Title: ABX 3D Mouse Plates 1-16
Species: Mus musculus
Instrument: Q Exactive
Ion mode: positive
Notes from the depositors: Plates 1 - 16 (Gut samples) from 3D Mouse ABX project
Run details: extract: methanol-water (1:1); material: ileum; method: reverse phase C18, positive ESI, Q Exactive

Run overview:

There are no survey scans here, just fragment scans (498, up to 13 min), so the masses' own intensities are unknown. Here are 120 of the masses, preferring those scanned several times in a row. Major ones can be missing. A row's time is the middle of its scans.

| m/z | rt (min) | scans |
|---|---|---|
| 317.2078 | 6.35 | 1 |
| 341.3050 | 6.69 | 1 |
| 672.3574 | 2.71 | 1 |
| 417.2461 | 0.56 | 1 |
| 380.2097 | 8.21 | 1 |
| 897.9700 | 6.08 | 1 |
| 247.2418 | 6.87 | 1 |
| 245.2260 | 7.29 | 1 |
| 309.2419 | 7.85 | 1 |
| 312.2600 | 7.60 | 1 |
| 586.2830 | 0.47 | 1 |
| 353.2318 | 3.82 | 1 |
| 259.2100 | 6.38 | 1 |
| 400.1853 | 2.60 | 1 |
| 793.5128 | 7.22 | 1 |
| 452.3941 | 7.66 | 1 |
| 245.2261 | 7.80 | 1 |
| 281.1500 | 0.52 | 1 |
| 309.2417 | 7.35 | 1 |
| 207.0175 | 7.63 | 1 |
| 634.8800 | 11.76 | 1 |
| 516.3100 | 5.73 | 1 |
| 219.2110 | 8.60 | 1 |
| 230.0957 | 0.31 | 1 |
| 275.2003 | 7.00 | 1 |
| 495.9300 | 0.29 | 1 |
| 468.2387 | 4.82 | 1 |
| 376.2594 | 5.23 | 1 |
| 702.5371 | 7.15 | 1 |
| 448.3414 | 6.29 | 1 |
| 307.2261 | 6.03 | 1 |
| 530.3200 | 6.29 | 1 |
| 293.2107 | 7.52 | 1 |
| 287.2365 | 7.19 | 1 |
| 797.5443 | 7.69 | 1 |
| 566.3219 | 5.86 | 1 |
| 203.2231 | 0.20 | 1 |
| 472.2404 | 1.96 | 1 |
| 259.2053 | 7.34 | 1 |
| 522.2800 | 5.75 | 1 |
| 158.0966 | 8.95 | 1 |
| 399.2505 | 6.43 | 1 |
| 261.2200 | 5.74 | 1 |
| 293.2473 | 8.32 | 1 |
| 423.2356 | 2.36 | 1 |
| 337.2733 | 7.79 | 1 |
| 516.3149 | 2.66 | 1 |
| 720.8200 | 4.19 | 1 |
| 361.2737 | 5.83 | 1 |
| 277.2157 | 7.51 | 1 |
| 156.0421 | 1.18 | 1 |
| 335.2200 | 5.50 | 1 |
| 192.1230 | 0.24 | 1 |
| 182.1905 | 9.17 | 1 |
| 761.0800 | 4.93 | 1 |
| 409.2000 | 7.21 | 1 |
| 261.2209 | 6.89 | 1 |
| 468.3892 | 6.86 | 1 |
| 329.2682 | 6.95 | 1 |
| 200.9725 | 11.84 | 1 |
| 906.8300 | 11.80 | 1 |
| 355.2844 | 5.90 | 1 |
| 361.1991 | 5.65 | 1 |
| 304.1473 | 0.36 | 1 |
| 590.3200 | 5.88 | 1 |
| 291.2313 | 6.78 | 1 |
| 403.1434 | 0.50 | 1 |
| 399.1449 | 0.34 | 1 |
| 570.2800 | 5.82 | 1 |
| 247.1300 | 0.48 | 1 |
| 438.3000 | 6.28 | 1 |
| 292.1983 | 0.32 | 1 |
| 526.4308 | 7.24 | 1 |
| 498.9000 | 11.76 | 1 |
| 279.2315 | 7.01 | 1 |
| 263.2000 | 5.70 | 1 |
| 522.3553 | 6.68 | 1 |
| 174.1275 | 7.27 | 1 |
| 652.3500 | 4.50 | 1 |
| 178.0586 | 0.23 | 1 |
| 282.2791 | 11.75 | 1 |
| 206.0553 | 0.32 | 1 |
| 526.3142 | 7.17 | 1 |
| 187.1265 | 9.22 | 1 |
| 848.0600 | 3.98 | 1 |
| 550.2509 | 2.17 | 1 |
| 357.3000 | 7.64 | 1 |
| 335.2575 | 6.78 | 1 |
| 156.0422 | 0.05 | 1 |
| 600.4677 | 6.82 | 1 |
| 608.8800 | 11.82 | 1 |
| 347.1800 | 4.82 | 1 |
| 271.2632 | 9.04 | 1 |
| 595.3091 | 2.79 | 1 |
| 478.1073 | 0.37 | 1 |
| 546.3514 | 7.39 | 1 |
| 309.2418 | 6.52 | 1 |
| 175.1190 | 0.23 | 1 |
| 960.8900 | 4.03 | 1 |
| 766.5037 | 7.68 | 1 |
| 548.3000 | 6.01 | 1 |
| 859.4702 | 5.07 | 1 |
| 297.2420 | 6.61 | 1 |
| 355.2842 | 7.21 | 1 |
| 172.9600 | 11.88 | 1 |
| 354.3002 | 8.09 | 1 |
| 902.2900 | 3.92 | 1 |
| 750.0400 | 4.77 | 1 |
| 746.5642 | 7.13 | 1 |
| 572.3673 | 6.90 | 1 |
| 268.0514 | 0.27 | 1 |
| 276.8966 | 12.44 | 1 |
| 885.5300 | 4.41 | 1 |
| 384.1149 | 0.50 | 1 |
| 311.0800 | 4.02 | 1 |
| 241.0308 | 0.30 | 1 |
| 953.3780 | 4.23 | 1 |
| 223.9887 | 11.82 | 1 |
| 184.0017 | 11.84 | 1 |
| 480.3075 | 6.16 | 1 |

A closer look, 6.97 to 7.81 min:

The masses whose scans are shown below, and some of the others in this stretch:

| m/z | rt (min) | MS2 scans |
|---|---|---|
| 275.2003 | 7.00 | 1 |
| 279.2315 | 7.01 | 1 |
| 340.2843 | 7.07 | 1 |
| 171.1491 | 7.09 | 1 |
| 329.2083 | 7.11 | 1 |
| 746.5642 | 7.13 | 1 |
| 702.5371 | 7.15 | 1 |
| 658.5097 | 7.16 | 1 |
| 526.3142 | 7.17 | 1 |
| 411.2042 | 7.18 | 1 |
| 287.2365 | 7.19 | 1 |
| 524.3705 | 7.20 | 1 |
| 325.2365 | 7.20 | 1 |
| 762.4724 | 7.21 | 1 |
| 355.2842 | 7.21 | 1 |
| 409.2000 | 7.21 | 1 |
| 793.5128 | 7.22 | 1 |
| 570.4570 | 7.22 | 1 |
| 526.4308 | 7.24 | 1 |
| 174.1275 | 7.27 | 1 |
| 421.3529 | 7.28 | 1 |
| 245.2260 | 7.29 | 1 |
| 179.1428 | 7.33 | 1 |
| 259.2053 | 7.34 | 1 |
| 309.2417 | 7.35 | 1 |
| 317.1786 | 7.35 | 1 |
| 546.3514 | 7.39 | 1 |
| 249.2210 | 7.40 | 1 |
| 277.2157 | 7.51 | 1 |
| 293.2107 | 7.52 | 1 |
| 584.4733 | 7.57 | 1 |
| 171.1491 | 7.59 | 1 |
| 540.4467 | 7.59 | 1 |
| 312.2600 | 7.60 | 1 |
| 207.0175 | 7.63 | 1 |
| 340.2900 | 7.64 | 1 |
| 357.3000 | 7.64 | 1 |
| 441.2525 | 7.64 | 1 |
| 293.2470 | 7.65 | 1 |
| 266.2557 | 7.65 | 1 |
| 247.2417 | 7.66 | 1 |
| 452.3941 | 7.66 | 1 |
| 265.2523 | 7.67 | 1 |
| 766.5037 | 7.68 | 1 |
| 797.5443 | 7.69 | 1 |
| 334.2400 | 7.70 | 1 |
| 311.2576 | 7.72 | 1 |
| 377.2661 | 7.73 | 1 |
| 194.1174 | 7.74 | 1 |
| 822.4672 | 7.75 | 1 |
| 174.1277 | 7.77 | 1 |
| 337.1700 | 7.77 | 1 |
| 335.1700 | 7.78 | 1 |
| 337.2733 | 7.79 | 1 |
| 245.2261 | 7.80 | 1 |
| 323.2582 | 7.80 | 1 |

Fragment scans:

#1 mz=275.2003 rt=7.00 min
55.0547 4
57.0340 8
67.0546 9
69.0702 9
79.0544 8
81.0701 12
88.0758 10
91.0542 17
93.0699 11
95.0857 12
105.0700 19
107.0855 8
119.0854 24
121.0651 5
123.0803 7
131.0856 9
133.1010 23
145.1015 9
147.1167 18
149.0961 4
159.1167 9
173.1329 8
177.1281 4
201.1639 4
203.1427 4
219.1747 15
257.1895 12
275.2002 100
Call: Ion formula C18H27O2+; adduct and structure open. Likely class: Fatty Acyls.
Fragment ions: 55.0547 = C4H7+; 57.0340 = C3H5O+; 67.0546 = C5H7+; 69.0702 = C5H9+; 79.0544 = C6H7+; 81.0701 = C6H9+; 91.0542 = C7H7+; 93.0699 = C7H9+; 95.0857 = C7H11+; 105.0700 = C8H9+; 107.0855 = C8H11+; 119.0854 = C9H11+; 121.0651 = C8H9O+; 123.0803 = C8H11O+; 131.0856 = C10H11+; 133.1010 = C10H13+; 145.1015 = C11H13+; 147.1167 = C11H15+; 149.0961 = C10H13O+; 159.1167 = C12H15+; 173.1329 = C13H17+; 177.1281 = C12H17O+; 201.1639 = C15H21+; 203.1427 = C14H19O+; 219.1747 = C15H23O+; 257.1895 = C18H25O+; 275.2002 = C18H27O2+ (precursor)

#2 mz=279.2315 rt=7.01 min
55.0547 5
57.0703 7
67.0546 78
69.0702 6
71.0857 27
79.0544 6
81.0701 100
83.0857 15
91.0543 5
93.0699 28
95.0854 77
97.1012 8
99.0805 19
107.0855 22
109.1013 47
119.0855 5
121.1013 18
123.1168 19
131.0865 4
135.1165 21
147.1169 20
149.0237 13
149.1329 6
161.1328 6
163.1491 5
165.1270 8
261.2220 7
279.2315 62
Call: Ion formula C18H31O2+; adduct and structure open. Likely class: Fatty Acyls.
Fragment ions: 55.0547 = C4H7+; 57.0703 = C4H9+; 67.0546 = C5H7+; 69.0702 = C5H9+; 71.0857 = C5H11+; 79.0544 = C6H7+; 81.0701 = C6H9+; 83.0857 = C6H11+; 91.0543 = C7H7+; 93.0699 = C7H9+; 95.0854 = C7H11+; 97.1012 = C7H13+; 99.0805 = C6H11O+; 107.0855 = C8H11+; 109.1013 = C8H13+; 119.0855 = C9H11+; 121.1013 = C9H13+; 123.1168 = C9H15+; 131.0865 = C10H11+; 135.1165 = C10H15+; 147.1169 = C11H15+; 149.1329 = C11H17+; 161.1328 = C12H17+; 163.1491 = C12H19+; 165.1270 = C11H17O+; 261.2220 = C18H29O+; 279.2315 = C18H31O2+ (precursor)

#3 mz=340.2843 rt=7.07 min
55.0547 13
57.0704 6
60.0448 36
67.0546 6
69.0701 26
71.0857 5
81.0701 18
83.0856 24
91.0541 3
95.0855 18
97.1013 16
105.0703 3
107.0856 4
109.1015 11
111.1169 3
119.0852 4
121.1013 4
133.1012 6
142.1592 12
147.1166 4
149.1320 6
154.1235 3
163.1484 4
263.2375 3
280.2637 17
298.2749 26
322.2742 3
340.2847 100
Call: Ion formula C20H38NO3+; adduct and structure open.
Fragment ions: 55.0547 = C4H7+; 57.0704 = C4H9+; 60.0448 = C2H6NO+; 67.0546 = C5H7+; 69.0701 = C5H9+; 71.0857 = C5H11+; 81.0701 = C6H9+; 83.0856 = C6H11+; 91.0541 = C7H7+; 95.0855 = C7H11+; 97.1013 = C7H13+; 105.0703 = C8H9+; 107.0856 = C8H11+; 109.1015 = C8H13+; 111.1169 = C8H15+; 119.0852 = C9H11+; 121.1013 = C9H13+; 133.1012 = C10H13+; 142.1592 = C9H20N+; 147.1166 = C11H15+; 149.1320 = C11H17+; 154.1235 = C9H16NO+; 163.1484 = C12H19+; 263.2375 = C18H31O+; 280.2637 = C18H34NO+; 298.2749 = C18H36NO2+; 322.2742 = C20H36NO2+; 340.2847 = C20H38NO3+ (precursor)

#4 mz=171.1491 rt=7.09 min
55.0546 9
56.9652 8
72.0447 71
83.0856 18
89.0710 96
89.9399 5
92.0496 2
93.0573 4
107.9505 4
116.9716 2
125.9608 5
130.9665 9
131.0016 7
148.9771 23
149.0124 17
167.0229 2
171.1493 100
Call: Tentatively 3-Cyclohexyl-1,1-dimethylurea, CN(C)C(=O)NC1CCCCC1 (C9H18N2O, [M+H]+).
Fragment ions: 55.0546 = C4H7+; 72.0447 = C3H6NO+; 83.0856 = C6H11+; 89.0710 = C3H9N2O+; 171.1493 = C9H19N2O+ (precursor)
Structure candidates for C9H18N2O [M+H]+, most likely first: 3-Cyclohexyl-1,1-dimethylurea, CN(C)C(=O)NC1CCCCC1 (0.57); none of these (0.43)

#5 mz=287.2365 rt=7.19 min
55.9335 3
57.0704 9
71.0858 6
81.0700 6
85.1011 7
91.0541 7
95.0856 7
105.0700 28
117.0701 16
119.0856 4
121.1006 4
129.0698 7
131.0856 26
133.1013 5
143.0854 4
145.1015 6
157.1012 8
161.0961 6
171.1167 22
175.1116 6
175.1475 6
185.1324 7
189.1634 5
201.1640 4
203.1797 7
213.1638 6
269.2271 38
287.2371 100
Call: Ion formula C20H31O+; adduct and structure open.
Fragment ions: 57.0704 = C4H9+; 71.0858 = C5H11+; 81.0700 = C6H9+; 85.1011 = C6H13+; 91.0541 = C7H7+; 95.0856 = C7H11+; 105.0700 = C8H9+; 117.0701 = C9H9+; 119.0856 = C9H11+; 121.1006 = C9H13+; 129.0698 = C10H9+; 131.0856 = C10H11+; 133.1013 = C10H13+; 143.0854 = C11H11+; 145.1015 = C11H13+; 157.1012 = C12H13+; 161.0961 = C11H13O+; 171.1167 = C13H15+; 175.1116 = C12H15O+; 175.1475 = C13H19+; 185.1324 = C14H17+; 189.1634 = C14H21+; 201.1640 = C15H21+; 203.1797 = C15H23+; 213.1638 = C16H21+; 269.2271 = C20H29+; 287.2371 = C20H31O+ (precursor)

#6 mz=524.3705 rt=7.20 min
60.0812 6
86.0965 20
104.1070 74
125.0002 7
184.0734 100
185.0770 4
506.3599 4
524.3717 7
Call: lysophosphatidylcholine; LPC 18:0; C26H54NO7P; [M+H]+.
Fragment ions: 60.0812 = C3H10N+; 86.0965 = C5H12N+; 104.1070 = C5H14NO+; 125.0002 = C2H6O4P+; 184.0734 = C5H15NO4P+; 506.3599 = C26H53NO6P+; 524.3717 = C26H55NO7P+ (precursor)

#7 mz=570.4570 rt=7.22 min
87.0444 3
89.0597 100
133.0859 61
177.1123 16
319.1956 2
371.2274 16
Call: Ion C29H64NO9+, likely [M+NH4]+ of C29H60O9; structure open. Likely class: Organooxygen compounds.
Fragment ions: 89.0597 = C4H9O2+; 133.0859 = C6H13O3+; 177.1123 = C8H17O4+; 371.2274 = C16H35O9+
Structure candidates for C29H60O9 [M+NH4]+, most likely first: CCCCCCCCCCCC(C)OCCOCCOCCOCCOCCOCCOCCOCCO (0.26); CCCCCCCCCCCCCOCCOCCOCCOCCOCCOCCOCCOCCO (0.14); CCCCCCCCCCC(CC)OCCOCCOCCOCCOCCOCCOCCOCCO (in silico) (0.04); CCCCCCC(CCCCCC)OCCOCCOCCOCCOCCOCCOCCOCCO (in silico) (0.03); none of these (0.53)

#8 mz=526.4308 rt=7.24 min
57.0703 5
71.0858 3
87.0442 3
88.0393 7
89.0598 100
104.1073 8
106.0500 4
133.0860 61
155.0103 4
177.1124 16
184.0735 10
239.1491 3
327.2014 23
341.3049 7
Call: Ion C27H60NO8+, likely [M+NH4]+ of C27H56O8; structure open. Likely class: Organooxygen compounds.
Fragment ions: 57.0703 = C4H9+; 327.2014 = C14H31O8+
Structure candidates for C27H56O8 [M+NH4]+, most likely first: CCCCCCCCCCCCCOCCOCCOCCOCCOCCOCCOCCO (0.19); CCCCCCCCCCCC(C)OCCOCCOCCOCCOCCOCCOCCO (in silico) (0.10); none of these (0.71)

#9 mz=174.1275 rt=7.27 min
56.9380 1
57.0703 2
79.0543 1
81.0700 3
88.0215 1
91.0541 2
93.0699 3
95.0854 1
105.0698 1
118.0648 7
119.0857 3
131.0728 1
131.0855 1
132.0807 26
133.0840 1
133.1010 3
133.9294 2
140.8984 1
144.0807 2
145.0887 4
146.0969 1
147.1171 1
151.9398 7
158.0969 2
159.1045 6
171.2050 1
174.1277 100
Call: Formula C12H15N, ion [M+H]+. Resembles 2,2,4-Trimethyl-1,2-dihydroquinoline (CC1(C)C=C(C)c2ccccc2N1) but not peak for peak; possibly an isomer. Belongs to Organoheterocyclic compounds > Quinolines and derivatives.
Fragment ions: 118.0648 = C8H8N+; 132.0807 = C9H10N+; 144.0807 = C10H10N+; 145.0887 = C10H11N+•; 158.0969 = C11H12N+; 159.1045 = C11H13N+•; 174.1277 = C12H16N+ (precursor)

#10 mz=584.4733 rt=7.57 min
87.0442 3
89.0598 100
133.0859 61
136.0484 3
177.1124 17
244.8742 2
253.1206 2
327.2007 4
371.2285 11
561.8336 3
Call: Tentatively CCCCCCCCCCCCCCOCCOCCOCCOCCOCCOCCOCCOCCO or a related isomer (C30H62O9, [M+NH4]+). Likely class: Organooxygen compounds.
Fragment ions: 89.0598 = C4H9O2+; 133.0859 = C6H13O3+; 177.1124 = C8H17O4+; 371.2285 = C16H35O9+

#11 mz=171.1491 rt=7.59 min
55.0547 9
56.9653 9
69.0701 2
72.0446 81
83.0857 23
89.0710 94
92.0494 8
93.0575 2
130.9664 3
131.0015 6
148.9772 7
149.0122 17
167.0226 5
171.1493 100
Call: Ion C9H19N2O+, likely [M+H]+ of C9H18N2O; structure open.
Fragment ions: 55.0547 = C4H7+; 72.0446 = C3H6NO+; 83.0857 = C6H11+; 89.0710 = C3H9N2O+; 92.0494 = C6H6N+; 171.1493 = C9H19N2O+ (precursor)
Structure candidates for C9H18N2O [M+H]+, most likely first: 3-Cyclohexyl-1,1-dimethylurea, CN(C)C(=O)NC1CCCCC1 (0.27); none of these (0.73)

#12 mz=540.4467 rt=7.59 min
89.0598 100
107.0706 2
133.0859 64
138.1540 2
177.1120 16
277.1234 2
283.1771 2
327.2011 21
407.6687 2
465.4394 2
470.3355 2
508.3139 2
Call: Tentatively CCCCCCCCCCCCCCOCCOCCOCCOCCOCCOCCOCCO or a related isomer (C28H58O8, [M+NH4]+). Likely class: Organooxygen compounds.
Fragment ions: 327.2011 = C14H31O8+

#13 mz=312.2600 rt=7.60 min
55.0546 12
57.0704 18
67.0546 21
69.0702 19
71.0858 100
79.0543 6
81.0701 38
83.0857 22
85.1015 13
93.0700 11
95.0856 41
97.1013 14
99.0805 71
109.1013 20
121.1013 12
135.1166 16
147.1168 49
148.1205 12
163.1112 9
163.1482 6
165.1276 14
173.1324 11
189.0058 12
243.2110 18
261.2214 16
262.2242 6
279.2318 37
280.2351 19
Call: Neutral losses: CH4O to 280.2351. Small ions: 109.1013 C8H13+, 99.0805 C6H11O+, 97.1013 C7H13+, 95.0856 C7H11+, 93.0700 C7H9+, 85.1015 C6H13+, 83.0857 C6H11+, 81.0701 C6H9+, 79.0543 C6H7+, 71.0858 C5H11+, 69.0702 C5H9+, 67.0546 C5H7+, 57.0704 C4H9+, 55.0546 C4H7+. Formula: undetermined. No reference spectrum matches.

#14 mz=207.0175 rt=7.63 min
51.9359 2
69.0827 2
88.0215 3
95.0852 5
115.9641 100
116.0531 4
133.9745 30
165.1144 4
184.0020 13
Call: Reads as inorganic or metal-containing ion.

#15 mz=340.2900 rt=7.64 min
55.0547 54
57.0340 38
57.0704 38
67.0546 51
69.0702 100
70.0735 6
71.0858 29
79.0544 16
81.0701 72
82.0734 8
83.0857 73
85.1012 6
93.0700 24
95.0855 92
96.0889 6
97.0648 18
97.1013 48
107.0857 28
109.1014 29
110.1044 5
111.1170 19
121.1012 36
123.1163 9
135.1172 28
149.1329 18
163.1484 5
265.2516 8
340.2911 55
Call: Small ions: 135.1172 C10H15+, 123.1163 C9H15+, 121.1012 C9H13+, 111.1170 C8H15+, 109.1014 C8H13+, 107.0857 C8H11+, 97.1013 C7H13+, 97.0648 C6H9O+, 95.0855 C7H11+, 93.0700 C7H9+, 85.1012 C6H13+, 83.0857 C6H11+, 81.0701 C6H9+, 79.0544 C6H7+, 71.0858 C5H11+, 69.0702 C5H9+, 67.0546 C5H7+, 57.0704 C4H9+, 57.0340 C3H5O+, 55.0547 C4H7+. Formula: undetermined. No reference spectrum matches.

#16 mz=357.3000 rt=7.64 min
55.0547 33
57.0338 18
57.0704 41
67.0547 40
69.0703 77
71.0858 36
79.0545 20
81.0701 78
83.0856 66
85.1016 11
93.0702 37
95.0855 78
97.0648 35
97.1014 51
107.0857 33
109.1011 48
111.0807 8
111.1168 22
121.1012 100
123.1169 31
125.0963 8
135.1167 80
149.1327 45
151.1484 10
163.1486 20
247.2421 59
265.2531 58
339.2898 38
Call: Tentatively the lipid MG 18:1 (C21H40O4, [M+H]+).
Fragment ions: 55.0547 = C4H7+; 57.0338 = C3H5O+; 57.0704 = C4H9+; 67.0547 = C5H7+; 69.0703 = C5H9+; 71.0858 = C5H11+; 79.0545 = C6H7+; 81.0701 = C6H9+; 83.0856 = C6H11+; 85.1016 = C6H13+; 93.0702 = C7H9+; 95.0855 = C7H11+; 97.0648 = C6H9O+; 97.1014 = C7H13+; 107.0857 = C8H11+; 109.1011 = C8H13+; 111.0807 = C7H11O+; 111.1168 = C8H15+; 121.1012 = C9H13+; 123.1169 = C9H15+; 125.0963 = C8H13O+; 135.1167 = C10H15+; 149.1327 = C11H17+; 151.1484 = C11H19+; 163.1486 = C12H19+; 247.2421 = C18H31+; 265.2531 = C18H33O+; 339.2898 = C21H39O3+

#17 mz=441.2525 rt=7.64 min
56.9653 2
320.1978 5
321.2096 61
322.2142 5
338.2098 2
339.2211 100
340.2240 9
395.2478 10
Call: Neutral losses: CH2O2 to 395.2478. Formula candidates: C21H37N4O4S+, score 0.43; C20H43O6P2+, score 0.28. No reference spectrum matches.

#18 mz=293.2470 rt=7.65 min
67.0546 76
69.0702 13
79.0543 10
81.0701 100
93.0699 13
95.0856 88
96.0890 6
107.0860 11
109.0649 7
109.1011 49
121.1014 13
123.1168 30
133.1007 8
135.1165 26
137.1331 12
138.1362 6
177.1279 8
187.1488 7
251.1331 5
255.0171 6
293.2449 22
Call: Tentatively the lipid FA 18:3 methyl ester (C19H32O2, [M+H]+).
Fragment ions: 67.0546 = C5H7+; 69.0702 = C5H9+; 79.0543 = C6H7+; 81.0701 = C6H9+; 93.0699 = C7H9+; 95.0856 = C7H11+; 107.0860 = C8H11+; 109.0649 = C7H9O+; 109.1011 = C8H13+; 121.1014 = C9H13+; 123.1168 = C9H15+; 133.1007 = C10H13+; 135.1165 = C10H15+; 137.1331 = C10H17+; 177.1279 = C12H17O+; 293.2449 = C19H33O2+ (precursor)

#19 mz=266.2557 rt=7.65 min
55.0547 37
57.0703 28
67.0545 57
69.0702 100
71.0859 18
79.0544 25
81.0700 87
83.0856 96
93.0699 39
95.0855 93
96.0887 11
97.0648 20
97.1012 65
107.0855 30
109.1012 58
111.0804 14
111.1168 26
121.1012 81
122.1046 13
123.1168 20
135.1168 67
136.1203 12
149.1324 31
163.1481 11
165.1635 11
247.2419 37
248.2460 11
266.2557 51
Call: Tentatively the lipid FA 18:1 (C18H34O2, [M+H-H2O]+). What was isolated is the M+1 isotope of that ion.

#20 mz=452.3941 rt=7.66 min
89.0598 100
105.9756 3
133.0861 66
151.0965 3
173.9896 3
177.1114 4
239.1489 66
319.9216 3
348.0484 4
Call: Likely CCCCCCCCCCCCCCOCCOCCOCCOCCOCCO or a close isomer (C24H50O6, [M+NH4]+). Likely class: Organooxygen compounds.
Fragment ions: 239.1489 = C10H23O6+

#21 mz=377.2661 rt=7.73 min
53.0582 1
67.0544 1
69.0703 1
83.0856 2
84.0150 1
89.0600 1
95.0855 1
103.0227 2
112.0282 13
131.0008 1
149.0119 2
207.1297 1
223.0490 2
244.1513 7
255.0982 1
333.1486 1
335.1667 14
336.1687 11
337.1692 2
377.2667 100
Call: Ion formula C21H38NaO4+; adduct and structure open. Another ion of the same compound would help confirm this.

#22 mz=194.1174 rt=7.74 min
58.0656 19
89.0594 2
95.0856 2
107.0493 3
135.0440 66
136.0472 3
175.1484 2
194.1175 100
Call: Tentatively (4-carboxyphenyl)methyl-trimethylazanium, C[N+](C)(C)Cc1ccc(C(=O)O)cc1 (C11H16NO2, [M]+).
Fragment ions: 58.0656 = C3H8N+; 107.0493 = C7H7O+; 135.0440 = C8H7O2+; 194.1175 = C11H16NO2+ (precursor)
Structure candidates for C11H16NO2 [M]+, most likely first: (4-carboxyphenyl)methyl-trimethylazanium, C[N+](C)(C)Cc1ccc(C(=O)O)cc1 (0.57); (3-carboxyphenyl)methyl-trimethylazanium, C[N+](C)(C)Cc1cccc(C(=O)O)c1 (0.06); none of these (0.37)

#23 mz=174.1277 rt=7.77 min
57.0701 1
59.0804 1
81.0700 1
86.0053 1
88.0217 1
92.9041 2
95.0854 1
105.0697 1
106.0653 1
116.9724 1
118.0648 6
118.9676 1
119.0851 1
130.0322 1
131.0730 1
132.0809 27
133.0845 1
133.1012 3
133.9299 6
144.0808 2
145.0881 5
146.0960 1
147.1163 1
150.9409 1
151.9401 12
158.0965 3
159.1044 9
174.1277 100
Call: Likely 2,2,4-Trimethyl-1,2-dihydroquinoline, CC1=CC(C)(C)Nc2ccccc21 (C12H15N, [M+H]+).
Fragment ions: 95.0854 = C7H11+; 106.0653 = C7H8N+; 118.0648 = C8H8N+; 132.0809 = C9H10N+; 133.1012 = C10H13+; 144.0808 = C10H10N+; 145.0881 = C10H11N+•; 146.0960 = C10H12N+; 158.0965 = C11H12N+; 159.1044 = C11H13N+•; 174.1277 = C12H16N+ (precursor)
Structure candidates for C12H15N [M+H]+, most likely first: 2,2,4-Trimethyl-1,2-dihydroquinoline, CC1=CC(C)(C)Nc2ccccc21 (0.79); none of these (0.21)

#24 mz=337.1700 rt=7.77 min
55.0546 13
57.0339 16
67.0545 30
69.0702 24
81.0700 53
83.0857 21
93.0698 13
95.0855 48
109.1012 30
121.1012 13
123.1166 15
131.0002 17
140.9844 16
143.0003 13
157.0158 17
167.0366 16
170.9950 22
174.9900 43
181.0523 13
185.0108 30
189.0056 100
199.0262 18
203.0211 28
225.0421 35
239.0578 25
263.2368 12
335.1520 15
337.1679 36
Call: Small ions: 123.1166 C9H15+, 121.1012 C9H13+, 109.1012 C8H13+, 95.0855 C7H11+, 93.0698 C7H9+, 83.0857 C6H11+, 81.0700 C6H9+, 69.0702 C5H9+, 67.0545 C5H7+, 57.0339 C3H5O+, 55.0546 C4H7+. Formula: undetermined. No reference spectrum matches.

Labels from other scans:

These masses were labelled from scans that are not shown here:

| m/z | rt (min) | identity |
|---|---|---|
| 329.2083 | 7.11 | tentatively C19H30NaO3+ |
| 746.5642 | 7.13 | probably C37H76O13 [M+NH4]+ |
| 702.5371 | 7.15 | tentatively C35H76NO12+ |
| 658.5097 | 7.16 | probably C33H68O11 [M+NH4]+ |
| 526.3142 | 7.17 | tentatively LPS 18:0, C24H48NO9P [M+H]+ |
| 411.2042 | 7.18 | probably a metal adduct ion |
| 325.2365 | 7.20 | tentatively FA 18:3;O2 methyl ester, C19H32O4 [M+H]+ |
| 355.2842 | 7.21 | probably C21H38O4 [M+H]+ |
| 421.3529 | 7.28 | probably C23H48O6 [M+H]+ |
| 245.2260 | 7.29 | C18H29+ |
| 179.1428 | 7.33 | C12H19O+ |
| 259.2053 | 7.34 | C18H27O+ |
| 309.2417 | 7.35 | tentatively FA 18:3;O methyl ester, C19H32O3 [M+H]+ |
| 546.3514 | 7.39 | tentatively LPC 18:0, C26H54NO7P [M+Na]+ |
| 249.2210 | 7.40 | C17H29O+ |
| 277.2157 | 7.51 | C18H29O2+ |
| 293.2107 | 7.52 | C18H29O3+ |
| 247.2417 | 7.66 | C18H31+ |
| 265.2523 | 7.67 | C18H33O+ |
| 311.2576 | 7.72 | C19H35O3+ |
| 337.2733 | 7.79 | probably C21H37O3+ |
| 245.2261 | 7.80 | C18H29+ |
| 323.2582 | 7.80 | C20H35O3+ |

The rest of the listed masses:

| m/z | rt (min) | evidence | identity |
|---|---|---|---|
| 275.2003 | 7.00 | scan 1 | C18H27O2+ |
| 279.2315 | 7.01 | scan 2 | C18H31O2+ |
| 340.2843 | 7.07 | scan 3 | C20H38NO3+ |
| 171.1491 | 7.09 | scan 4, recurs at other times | tentatively 3-Cyclohexyl-1,1-dimethylurea, C9H18N2O [M+H]+ (perhaps background, or a peak's tail) |
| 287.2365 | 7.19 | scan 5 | C20H31O+ |
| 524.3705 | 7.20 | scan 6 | LPC 18:0, C26H54NO7P [M+H]+ |
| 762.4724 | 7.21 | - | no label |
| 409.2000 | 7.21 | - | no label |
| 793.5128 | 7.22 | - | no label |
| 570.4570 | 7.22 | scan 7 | probably C29H60O9 [M+NH4]+ |
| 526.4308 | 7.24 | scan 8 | probably C27H56O8 [M+NH4]+ |
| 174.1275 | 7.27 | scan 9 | tentatively 2,2,4-Trimethyl-1,2-dihydroquinoline or an isomer, C12H15N [M+H]+, usually a lab contaminant |
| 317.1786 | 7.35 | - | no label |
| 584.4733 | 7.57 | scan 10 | tentatively CCCCCCCCCCCCCCOCCOCCOCCOCCOCCOCCOCCOCCO or an isomer, C30H62O9 [M+NH4]+, usually a lab contaminant |
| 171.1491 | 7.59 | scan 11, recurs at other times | probably C9H18N2O [M+H]+ (perhaps background, or a peak's tail) |
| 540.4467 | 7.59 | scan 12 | tentatively CCCCCCCCCCCCCCOCCOCCOCCOCCOCCOCCOCCO or an isomer, C28H58O8 [M+NH4]+, usually a lab contaminant |
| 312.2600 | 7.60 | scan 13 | no label |
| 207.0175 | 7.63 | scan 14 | probably an inorganic or metal-containing ion |
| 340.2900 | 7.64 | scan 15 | no label |
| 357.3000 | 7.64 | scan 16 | tentatively MG 18:1, C21H40O4 [M+H]+ |
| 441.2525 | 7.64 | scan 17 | no label |
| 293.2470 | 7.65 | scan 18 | tentatively FA 18:3 methyl ester, C19H32O2 [M+H]+ |
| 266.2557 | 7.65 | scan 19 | perhaps an isotope peak of C18H33O+ |
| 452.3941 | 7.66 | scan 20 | likely CCCCCCCCCCCCCCOCCOCCOCCOCCOCCO or an isomer, C24H50O6 [M+NH4]+, usually a lab contaminant |
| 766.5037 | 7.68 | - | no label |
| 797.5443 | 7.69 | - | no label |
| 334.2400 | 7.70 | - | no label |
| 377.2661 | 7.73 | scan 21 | probably C21H38NaO4+ |
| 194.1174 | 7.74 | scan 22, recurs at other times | tentatively (4-carboxyphenyl)methyl-trimethylazanium, C11H16NO2 [M]+, usually a lab contaminant (perhaps background, or a peak's tail) |
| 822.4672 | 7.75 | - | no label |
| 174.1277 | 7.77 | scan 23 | likely 2,2,4-Trimethyl-1,2-dihydroquinoline, C12H15N [M+H]+, usually a lab contaminant |
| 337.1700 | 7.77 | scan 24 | no label |
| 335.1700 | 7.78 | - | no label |